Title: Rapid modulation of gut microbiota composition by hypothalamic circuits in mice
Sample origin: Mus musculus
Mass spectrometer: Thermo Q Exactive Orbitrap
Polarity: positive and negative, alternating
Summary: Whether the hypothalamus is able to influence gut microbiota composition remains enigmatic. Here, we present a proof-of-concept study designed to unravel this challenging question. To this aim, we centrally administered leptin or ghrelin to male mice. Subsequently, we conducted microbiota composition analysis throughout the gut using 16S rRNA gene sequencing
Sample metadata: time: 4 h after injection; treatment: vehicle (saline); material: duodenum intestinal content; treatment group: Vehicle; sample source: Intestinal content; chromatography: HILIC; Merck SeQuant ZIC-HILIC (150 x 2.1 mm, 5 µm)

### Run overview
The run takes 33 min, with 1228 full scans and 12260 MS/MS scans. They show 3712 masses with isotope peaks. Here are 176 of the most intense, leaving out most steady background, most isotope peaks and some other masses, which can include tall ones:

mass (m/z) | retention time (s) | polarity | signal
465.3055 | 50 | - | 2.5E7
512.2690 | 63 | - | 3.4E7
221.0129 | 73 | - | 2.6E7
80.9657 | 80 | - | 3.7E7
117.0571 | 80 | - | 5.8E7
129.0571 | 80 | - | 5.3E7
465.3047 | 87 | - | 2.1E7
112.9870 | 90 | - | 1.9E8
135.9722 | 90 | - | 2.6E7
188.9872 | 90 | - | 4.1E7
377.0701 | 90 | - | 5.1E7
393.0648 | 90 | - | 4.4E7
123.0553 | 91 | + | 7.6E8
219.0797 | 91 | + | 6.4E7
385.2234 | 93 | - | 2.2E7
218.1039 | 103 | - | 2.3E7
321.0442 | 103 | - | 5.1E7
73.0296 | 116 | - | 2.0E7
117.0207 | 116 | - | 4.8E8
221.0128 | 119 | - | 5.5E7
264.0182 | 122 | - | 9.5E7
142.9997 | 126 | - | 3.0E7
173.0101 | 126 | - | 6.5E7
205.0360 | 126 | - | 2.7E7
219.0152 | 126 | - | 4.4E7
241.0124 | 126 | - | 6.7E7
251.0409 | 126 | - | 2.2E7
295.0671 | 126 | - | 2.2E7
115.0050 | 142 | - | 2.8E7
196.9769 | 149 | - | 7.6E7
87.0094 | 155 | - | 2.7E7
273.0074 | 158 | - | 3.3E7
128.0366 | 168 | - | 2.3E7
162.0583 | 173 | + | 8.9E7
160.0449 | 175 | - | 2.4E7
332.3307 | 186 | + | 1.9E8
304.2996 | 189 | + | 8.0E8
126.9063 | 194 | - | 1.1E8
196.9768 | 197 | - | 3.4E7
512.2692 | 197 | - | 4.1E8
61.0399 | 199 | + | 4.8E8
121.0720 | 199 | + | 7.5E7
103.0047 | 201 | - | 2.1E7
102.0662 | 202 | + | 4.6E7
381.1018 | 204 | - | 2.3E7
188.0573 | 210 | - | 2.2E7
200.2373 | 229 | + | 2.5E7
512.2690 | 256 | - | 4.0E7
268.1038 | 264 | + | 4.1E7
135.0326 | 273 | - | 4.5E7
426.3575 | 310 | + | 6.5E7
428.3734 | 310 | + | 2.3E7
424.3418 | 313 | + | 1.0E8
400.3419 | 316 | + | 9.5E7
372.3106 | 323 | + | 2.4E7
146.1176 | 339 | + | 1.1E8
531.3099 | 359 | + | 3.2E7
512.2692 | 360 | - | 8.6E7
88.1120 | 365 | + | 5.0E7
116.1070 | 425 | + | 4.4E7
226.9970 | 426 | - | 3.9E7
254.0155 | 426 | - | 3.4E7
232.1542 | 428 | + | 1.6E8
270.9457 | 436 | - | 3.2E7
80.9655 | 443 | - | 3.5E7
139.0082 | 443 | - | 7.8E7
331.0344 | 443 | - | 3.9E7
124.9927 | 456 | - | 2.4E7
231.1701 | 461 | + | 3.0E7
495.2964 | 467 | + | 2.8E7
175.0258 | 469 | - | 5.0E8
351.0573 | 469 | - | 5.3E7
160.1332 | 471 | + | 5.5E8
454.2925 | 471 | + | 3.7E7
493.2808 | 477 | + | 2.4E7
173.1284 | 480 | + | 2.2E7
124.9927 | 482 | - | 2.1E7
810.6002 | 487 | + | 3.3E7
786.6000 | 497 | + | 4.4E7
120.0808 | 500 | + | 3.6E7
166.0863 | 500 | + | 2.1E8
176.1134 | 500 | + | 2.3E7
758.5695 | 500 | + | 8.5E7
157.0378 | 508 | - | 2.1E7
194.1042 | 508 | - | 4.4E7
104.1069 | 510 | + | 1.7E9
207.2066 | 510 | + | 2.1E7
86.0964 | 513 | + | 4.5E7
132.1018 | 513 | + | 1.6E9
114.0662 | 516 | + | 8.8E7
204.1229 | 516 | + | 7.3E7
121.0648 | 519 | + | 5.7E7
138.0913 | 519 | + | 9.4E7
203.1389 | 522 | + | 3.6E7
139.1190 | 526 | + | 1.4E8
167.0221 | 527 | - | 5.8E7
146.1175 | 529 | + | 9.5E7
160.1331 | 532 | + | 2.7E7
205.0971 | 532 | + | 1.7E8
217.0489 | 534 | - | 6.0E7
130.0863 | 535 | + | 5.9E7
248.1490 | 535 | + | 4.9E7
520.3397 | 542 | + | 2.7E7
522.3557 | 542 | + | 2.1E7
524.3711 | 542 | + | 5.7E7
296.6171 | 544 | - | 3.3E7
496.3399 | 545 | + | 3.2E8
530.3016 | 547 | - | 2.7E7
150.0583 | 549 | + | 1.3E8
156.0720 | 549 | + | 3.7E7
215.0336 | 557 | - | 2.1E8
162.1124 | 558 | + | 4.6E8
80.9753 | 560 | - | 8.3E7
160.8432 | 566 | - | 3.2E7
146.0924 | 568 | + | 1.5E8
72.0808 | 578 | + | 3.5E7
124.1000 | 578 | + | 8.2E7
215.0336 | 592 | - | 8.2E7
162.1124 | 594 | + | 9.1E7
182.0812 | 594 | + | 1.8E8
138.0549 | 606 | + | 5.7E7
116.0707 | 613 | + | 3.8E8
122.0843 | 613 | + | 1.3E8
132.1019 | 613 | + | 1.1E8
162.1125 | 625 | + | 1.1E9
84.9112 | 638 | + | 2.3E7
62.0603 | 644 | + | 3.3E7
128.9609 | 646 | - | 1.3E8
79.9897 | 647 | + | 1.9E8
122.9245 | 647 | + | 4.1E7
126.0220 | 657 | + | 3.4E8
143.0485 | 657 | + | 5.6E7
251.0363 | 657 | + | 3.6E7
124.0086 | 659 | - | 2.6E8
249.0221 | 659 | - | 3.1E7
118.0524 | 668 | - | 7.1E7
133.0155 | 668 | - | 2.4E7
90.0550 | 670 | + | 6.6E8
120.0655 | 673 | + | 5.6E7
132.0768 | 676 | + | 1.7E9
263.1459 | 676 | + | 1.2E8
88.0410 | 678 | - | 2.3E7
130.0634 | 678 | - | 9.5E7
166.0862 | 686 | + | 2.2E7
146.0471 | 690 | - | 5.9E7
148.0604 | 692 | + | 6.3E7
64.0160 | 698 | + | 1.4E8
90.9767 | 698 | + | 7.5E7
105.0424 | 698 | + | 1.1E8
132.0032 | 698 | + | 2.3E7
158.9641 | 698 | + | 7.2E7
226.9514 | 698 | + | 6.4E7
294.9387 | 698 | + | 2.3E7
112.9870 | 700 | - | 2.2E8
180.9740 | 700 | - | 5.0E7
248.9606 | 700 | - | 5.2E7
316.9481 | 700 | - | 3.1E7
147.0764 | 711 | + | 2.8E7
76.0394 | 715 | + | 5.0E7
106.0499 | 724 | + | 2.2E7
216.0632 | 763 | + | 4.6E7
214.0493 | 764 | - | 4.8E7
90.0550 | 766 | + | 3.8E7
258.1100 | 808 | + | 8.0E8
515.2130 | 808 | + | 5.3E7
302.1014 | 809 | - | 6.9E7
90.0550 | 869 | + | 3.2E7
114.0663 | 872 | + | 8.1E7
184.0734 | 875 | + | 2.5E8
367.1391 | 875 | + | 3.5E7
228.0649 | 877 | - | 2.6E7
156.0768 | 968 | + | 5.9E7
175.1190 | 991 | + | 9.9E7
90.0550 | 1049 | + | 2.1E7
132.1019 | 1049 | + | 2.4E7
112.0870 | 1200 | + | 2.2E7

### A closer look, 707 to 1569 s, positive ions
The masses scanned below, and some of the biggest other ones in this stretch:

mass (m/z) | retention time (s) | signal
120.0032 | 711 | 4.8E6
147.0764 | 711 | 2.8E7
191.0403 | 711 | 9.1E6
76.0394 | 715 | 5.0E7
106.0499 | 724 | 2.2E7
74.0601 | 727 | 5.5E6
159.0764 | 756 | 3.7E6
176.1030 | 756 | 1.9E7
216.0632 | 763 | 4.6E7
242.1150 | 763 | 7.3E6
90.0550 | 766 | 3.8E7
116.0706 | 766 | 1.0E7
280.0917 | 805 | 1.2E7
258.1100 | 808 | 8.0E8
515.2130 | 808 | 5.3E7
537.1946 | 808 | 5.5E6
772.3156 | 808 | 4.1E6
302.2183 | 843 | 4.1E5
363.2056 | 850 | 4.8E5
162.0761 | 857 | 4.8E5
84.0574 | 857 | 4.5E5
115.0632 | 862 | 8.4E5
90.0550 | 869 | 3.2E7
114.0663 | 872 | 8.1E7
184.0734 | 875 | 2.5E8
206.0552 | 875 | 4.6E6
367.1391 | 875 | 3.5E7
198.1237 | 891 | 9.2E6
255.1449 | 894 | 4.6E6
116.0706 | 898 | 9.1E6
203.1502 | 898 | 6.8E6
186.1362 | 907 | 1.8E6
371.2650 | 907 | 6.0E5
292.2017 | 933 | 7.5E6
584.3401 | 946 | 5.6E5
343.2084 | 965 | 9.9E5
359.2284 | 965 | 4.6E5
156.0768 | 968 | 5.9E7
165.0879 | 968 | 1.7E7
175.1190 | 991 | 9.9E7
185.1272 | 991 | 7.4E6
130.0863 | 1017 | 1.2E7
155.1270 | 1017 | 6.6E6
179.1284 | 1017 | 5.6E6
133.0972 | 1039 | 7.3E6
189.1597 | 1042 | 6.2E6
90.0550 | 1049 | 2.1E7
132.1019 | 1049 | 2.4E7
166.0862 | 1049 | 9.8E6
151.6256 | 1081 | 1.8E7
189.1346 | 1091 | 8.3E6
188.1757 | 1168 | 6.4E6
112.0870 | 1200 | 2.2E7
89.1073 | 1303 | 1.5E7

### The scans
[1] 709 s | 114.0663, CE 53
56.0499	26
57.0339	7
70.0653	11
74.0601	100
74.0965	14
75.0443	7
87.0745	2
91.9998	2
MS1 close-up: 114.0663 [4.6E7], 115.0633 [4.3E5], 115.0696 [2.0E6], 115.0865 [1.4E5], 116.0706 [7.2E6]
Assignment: Ion formula C4H8N3O+; adduct and structure open. This scan alone may not settle the call. Confidence 0.97.
Fragment ions: 56.0499 C3H6N+ (CH2N2O lost); 57.0339 C3H5O+ (CH3N3 lost); 74.0601 C3H8NO+ (CN2 lost)

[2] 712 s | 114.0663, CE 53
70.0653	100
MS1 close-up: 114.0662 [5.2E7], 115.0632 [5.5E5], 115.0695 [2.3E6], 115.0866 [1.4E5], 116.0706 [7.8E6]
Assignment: Ion formula C4H8N3O+; adduct and structure open. This scan alone may not settle the call.

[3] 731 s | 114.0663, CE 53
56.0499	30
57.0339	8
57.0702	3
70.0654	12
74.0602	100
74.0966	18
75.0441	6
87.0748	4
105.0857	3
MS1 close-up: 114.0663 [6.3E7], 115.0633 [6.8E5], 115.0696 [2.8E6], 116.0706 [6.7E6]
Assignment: Ion formula C4H8N3O+; adduct and structure open. This scan alone may not settle the call. Confidence 0.96.
Fragment ions: 56.0499 C3H6N+ (CH2N2O lost); 57.0339 C3H5O+ (CH3N3 lost); 74.0602 C3H8NO+ (CN2 lost)

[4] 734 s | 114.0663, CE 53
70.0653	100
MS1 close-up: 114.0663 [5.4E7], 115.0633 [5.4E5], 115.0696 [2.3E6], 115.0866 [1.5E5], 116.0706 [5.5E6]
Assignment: Ion formula C4H8N3O+; adduct and structure open.

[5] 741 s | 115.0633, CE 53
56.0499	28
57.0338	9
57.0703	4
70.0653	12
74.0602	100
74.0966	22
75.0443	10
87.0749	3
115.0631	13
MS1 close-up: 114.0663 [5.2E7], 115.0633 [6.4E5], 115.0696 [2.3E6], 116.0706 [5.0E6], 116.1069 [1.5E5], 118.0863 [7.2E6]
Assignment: Fragments with one fitting formula: 75.0443 C3H7O2+, 74.0602 C3H8NO+, 70.0653 C4H8N+, 57.0338 C3H5O+, 56.0499 C3H6N+. Formula: undetermined. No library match. The spectrum may be mixed.

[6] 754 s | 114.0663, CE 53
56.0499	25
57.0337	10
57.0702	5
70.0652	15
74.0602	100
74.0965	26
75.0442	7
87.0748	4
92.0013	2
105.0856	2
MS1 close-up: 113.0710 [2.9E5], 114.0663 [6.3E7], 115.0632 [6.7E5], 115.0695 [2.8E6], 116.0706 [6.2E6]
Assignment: Ion formula C4H8N3O+; adduct and structure open. This scan alone may not settle the call. Confidence 0.96.
Fragment ions: 56.0499 C3H6N+ (CH2N2O lost); 57.0337 C3H5O+ (CH3N3 lost); 74.0602 C3H8NO+ (CN2 lost)

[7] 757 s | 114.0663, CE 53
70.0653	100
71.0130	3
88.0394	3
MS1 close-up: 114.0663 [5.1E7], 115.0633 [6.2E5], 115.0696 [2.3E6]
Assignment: Likely formula C4H7N3O ([M+H]+, ion C4H8N3O+).

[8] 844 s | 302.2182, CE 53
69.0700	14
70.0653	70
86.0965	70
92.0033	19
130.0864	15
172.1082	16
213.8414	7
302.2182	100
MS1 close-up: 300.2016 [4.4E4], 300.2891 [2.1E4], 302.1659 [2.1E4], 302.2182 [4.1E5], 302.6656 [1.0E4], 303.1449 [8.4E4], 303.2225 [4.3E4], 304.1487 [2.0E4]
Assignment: Tentative formulas, best first: C13H28N5O3+ 0.52. If right, neutral C13H27N5O3, [M+H]+. Under C13H28N5O3+: assigned ions: 172.1082 C7H14N3O2+, 130.0864 C6H12NO2+, 86.0965 C5H12N+, 70.0653 C4H8N+, 69.0700 C5H9+. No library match.

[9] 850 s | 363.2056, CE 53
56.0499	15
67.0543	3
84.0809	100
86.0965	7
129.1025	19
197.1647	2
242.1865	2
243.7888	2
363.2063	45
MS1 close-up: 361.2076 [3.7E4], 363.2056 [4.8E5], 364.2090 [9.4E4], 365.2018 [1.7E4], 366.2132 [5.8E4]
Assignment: Likely formula C15H30N4O4S ([M+H]+, ion C15H31N4O4S+). Confidence 0.99. Class: Polypeptides.
Ranked candidates for C15H30N4O4S [M+H]+: Lys-Leu-Cys, CC(C)CC(NC(=O)C(N)CCCCN)C(=O)NC(CS)C(=O)O 0.27; none of these 0.73
Fragment ions: 56.0499 C3H6N+; 84.0809 C5H10N+; 86.0965 C5H12N+; 129.1025 C6H13N2O+; 363.2063 C15H31N4O4S+ precursor

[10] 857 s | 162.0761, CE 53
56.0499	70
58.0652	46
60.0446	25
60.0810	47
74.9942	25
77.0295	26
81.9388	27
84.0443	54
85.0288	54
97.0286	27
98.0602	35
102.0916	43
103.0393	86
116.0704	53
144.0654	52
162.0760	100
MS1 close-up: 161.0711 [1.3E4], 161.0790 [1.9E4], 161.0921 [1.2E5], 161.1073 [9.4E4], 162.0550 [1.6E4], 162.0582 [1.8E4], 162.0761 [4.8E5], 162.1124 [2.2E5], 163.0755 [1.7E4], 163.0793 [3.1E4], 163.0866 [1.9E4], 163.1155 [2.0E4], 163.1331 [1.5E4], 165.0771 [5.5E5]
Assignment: [M+H]+ of C6H11NO4; a weak lead is Glutamic acid gamma methyl ester, COC(=O)CCC(N)C(=O)O or something close to it. Confidence 0.55. Class: Carboxylic acids and derivatives.
Ranked candidates for C6H11NO4 [M+H]+: Glutamic acid gamma methyl ester, COC(=O)CCC(N)C(=O)O 0.31; methyl glutamate, COC(=O)C(N)CCC(=O)O 0.03; none of these 0.66
Fragment ions: 56.0499 C3H6N+; 58.0652 C3H8N+; 60.0446 C2H6NO+; 60.0810 C3H10N+; 84.0443 C4H6NO+ (C2H6O3 lost); 85.0288 C4H5O2+ (C2H7NO2 lost); 97.0286 C5H5O2+; 98.0602 C5H8NO+ (CH2O2 + H2O lost); 103.0393 C4H7O3+ (C2H5NO lost); 116.0704 C5H10NO2+ (CH2O2 lost); 144.0654 C6H10NO3+ (H2O lost); 162.0760 C6H12NO4+ precursor

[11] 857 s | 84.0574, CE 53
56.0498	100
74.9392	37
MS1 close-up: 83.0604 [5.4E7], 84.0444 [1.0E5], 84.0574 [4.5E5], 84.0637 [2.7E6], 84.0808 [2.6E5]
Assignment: Ion formula C3H6N3+; adduct and structure open. The spectrum may be mixed.

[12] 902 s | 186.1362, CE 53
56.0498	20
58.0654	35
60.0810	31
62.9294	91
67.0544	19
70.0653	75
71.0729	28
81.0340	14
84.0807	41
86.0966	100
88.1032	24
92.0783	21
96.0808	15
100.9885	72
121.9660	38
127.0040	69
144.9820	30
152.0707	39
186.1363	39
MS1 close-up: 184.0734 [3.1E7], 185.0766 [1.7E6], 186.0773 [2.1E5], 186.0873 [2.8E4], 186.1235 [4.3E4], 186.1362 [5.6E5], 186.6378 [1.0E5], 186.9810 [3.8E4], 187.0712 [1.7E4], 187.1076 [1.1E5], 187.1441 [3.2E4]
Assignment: Reads as multiply charged ion. This ion alone may not settle the call. Confidence 0.90.

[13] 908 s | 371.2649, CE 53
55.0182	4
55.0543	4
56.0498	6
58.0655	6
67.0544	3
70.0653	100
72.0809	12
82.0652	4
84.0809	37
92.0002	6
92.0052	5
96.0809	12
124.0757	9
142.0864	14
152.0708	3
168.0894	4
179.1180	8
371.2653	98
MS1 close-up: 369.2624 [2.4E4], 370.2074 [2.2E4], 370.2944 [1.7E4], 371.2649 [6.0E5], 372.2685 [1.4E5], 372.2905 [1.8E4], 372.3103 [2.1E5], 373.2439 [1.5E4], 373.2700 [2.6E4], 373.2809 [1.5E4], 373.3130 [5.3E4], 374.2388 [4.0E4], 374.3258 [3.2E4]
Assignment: Tentative formulas, best first: C18H35N4O4+ 0.73. If right, neutral C18H34N4O4, [M+H]+. Under C18H35N4O4+: assigned ions: 179.1180 C10H15N2O+, 142.0864 C7H12NO2+, 124.0757 C7H10NO+, 96.0809 C6H10N+, 84.0809 C5H10N+, 72.0809 C4H10N+, 70.0653 C4H8N+, 58.0655 C3H8N+, 56.0498 C3H6N+. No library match.

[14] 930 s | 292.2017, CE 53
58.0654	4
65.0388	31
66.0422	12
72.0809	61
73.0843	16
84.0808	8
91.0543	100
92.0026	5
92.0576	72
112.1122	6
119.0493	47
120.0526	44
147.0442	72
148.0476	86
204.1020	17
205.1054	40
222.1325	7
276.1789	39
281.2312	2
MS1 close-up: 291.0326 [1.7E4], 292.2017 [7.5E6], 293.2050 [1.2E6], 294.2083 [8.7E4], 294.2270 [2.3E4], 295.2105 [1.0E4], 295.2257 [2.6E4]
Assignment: Likely formula C16H25N3O2 ([M+H]+, ion C16H26N3O2+). This scan alone may not settle the call. Confidence 0.92.
Ranked candidates for C16H25N3O2 [M+H]+: NCCCCNCCCNC(=O)C=Cc1ccc(O)cc1 (in silico) 0.17; p-Coumaroyl spermidine, NCCCNCCCCNC(=O)C=Cc1ccc(O)cc1 0.12; none of these 0.71
Fragment ions: 65.0388 C5H5+; 72.0809 C4H10N+; 84.0808 C5H10N+; 91.0543 C7H7+; 112.1122 C7H14N+; 119.0493 C8H7O+; 147.0442 C9H7O2+; 204.1020 C12H14NO2+ (C4H12N2 lost)

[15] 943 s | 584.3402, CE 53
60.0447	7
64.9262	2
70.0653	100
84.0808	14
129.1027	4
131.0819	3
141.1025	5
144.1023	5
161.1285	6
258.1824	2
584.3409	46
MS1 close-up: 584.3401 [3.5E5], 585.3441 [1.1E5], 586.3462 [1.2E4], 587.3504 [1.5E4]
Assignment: Fragments with one fitting formula: 161.1285 C7H17N2O2+, 141.1025 C7H13N2O+, 84.0808 C5H10N+, 70.0653 C4H8N+, 60.0447 C2H6NO+. Formula: undetermined. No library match.

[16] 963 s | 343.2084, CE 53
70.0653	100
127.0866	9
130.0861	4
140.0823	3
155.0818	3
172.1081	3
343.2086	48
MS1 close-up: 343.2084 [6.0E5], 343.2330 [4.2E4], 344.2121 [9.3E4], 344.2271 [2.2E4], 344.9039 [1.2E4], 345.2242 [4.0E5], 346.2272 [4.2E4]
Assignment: Likely formula C14H26N6O4 ([M+H]+, ion C14H27N6O4+). Confidence 0.80.
Fragment ions: 70.0653 C4H8N+; 127.0866 C6H11N2O+; 343.2086 C14H27N6O4+ precursor

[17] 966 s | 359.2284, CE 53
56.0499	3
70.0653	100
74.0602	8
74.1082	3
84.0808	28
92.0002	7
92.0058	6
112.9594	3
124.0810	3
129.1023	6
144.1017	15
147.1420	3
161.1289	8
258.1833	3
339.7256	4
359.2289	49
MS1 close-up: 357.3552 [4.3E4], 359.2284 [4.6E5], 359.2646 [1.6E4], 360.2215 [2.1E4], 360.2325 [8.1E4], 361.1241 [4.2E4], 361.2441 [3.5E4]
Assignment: Ion formula probably C16H31N4O5+. This spectrum alone may not be enough to confirm it. Confidence 0.70.
Fragment ions: 70.0653 C4H8N+; 74.0602 C3H8NO+; 84.0808 C5H10N+; 129.1023 C6H13N2O+; 144.1017 C7H14NO2+; 161.1289 C7H17N2O2+; 359.2289 C16H31N4O5+ precursor

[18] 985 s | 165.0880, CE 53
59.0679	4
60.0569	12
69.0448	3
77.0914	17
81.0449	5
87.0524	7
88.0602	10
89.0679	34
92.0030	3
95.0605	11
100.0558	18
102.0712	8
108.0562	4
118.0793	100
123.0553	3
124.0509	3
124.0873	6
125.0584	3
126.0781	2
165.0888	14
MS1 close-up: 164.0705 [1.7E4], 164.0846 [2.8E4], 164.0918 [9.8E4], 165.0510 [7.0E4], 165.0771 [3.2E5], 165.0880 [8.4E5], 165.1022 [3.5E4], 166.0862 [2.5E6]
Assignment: Fragments with one fitting formula: 95.0605 C5H7N2+. Formula: undetermined. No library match.

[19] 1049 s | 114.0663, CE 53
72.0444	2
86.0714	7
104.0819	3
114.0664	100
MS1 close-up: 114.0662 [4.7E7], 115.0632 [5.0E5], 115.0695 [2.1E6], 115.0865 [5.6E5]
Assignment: Ion formula C4H8N3O+; adduct and structure open. Possibly formed in the source. Confidence 1.00.
Fragment ions: 72.0444 C3H6NO+ (CH2N2 lost); 86.0714 C3H8N3+ (CO lost); 114.0664 C4H8N3O+ precursor

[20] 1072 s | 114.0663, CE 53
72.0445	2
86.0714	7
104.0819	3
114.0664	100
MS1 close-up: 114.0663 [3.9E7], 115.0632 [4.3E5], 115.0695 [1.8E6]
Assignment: Ion formula C4H8N3O+; adduct and structure open. Possibly formed in the source. Confidence 1.00.
Fragment ions: 72.0445 C3H6NO+ (CH2N2 lost); 86.0714 C3H8N3+ (CO lost); 114.0664 C4H8N3O+ precursor

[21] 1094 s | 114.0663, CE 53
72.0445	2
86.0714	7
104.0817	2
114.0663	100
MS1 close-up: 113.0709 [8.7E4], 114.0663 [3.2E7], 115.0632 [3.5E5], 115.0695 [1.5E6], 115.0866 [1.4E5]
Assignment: Ion formula C4H8N3O+; adduct and structure open. Possibly formed in the source. Confidence 1.00.
Fragment ions: 72.0445 C3H6NO+ (CH2N2 lost); 86.0714 C3H8N3+ (CO lost); 114.0663 C4H8N3O+ precursor

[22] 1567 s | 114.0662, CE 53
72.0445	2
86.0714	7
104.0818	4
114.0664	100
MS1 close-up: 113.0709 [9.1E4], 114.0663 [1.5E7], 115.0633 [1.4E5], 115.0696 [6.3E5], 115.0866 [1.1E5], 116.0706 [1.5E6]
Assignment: [M+H]+ of C4H7N3O, probably Creatinine, CN1CC(=O)NC1=N. Confidence 0.71.
Ranked candidates: Creatinine, CN1CC(=O)NC1=N as [M+H]+ 0.71; Creatine, CN(CC(=O)O)C(=N)N as [M+H-H2O]+ 0.05; none of these 0.24
Fragment ions: 72.0445 C3H6NO+ (CH2N2 lost); 86.0714 C3H8N3+ (CO lost); 114.0664 C4H8N3O+ precursor

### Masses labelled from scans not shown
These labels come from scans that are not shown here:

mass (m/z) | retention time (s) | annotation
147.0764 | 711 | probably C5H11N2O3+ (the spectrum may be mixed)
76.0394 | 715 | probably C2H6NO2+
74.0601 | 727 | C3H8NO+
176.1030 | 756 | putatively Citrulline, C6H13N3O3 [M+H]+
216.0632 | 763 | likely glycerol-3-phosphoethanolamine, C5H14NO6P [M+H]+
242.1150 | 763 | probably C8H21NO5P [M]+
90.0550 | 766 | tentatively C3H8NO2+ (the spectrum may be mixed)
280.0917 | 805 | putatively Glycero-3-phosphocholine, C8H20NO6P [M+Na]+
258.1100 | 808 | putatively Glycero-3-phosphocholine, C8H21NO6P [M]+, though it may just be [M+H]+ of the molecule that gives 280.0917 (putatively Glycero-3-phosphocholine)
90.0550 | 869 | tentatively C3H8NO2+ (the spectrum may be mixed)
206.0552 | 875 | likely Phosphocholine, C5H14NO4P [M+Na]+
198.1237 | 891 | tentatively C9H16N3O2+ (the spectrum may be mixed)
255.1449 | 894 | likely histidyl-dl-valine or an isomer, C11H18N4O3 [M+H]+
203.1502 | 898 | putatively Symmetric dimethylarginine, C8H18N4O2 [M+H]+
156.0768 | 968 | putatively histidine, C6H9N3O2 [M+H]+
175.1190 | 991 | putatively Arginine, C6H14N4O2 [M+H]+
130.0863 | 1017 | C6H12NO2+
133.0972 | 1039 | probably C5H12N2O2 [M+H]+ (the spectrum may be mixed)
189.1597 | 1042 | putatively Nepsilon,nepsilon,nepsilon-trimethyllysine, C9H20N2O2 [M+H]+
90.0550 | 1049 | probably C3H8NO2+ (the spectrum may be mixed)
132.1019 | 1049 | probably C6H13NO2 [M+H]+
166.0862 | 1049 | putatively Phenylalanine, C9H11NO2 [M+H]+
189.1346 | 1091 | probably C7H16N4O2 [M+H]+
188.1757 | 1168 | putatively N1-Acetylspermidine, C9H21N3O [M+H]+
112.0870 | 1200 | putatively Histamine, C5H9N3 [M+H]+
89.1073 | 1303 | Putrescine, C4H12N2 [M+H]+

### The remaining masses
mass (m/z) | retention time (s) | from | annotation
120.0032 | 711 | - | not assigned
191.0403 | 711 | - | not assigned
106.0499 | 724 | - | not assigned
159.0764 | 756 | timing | probably [M+H-NH3]+ of the molecule that gives 176.1030 (putatively Citrulline)
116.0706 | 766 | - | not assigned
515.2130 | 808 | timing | probably [2M+H]+ of the molecule that gives 280.0917 (putatively Glycero-3-phosphocholine)
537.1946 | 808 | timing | probably [2M+Na]+ of the molecule that gives 280.0917 (putatively Glycero-3-phosphocholine)
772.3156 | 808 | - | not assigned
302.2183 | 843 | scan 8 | not assigned
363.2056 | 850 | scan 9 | probably C15H30N4O4S [M+H]+
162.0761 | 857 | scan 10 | tentatively Glutamic acid gamma methyl ester or an isomer, C6H11NO4 [M+H]+
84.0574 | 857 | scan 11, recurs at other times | probably C3H6N3+ (the spectrum may be mixed) (perhaps background, or a peak's tail)
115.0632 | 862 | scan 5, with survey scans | probably an isotope peak of 114.0663
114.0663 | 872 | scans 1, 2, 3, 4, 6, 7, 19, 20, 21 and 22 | likely Creatinine, C4H7N3O [M+H]+
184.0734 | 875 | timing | probably [M+H]+ of the molecule that gives 206.0552 (likely Phosphocholine)
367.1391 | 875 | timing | probably [2M+H]+ of the molecule that gives 206.0552 (likely Phosphocholine)
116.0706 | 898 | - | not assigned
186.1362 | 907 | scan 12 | probably a multiply charged ion
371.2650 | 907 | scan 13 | not assigned
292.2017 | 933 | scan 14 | probably C16H25N3O2 [M+H]+
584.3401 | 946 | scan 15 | not assigned
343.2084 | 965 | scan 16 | probably C14H26N6O4 [M+H]+
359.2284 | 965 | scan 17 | tentatively C16H31N4O5+
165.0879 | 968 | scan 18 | not assigned
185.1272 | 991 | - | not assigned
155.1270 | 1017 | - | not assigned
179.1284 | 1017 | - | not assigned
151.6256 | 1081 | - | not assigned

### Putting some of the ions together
- At 756 s, 2 masses probably come from one molecule, putatively Citrulline (C6H13N3O3): 176.1030 [M+H]+ and 159.0764 [M+H-NH3]+.
- At 805 s, 3 masses probably come from one molecule, putatively Glycero-3-phosphocholine (C8H20NO6P): 280.0917 [M+Na]+, 515.2130 [2M+H]+ and 537.1946 [2M+Na]+.
- At 875 s, 3 masses probably come from one molecule, likely Phosphocholine (C5H14NO4P): 206.0552 [M+Na]+, 184.0734 [M+H]+ and 367.1391 [2M+H]+.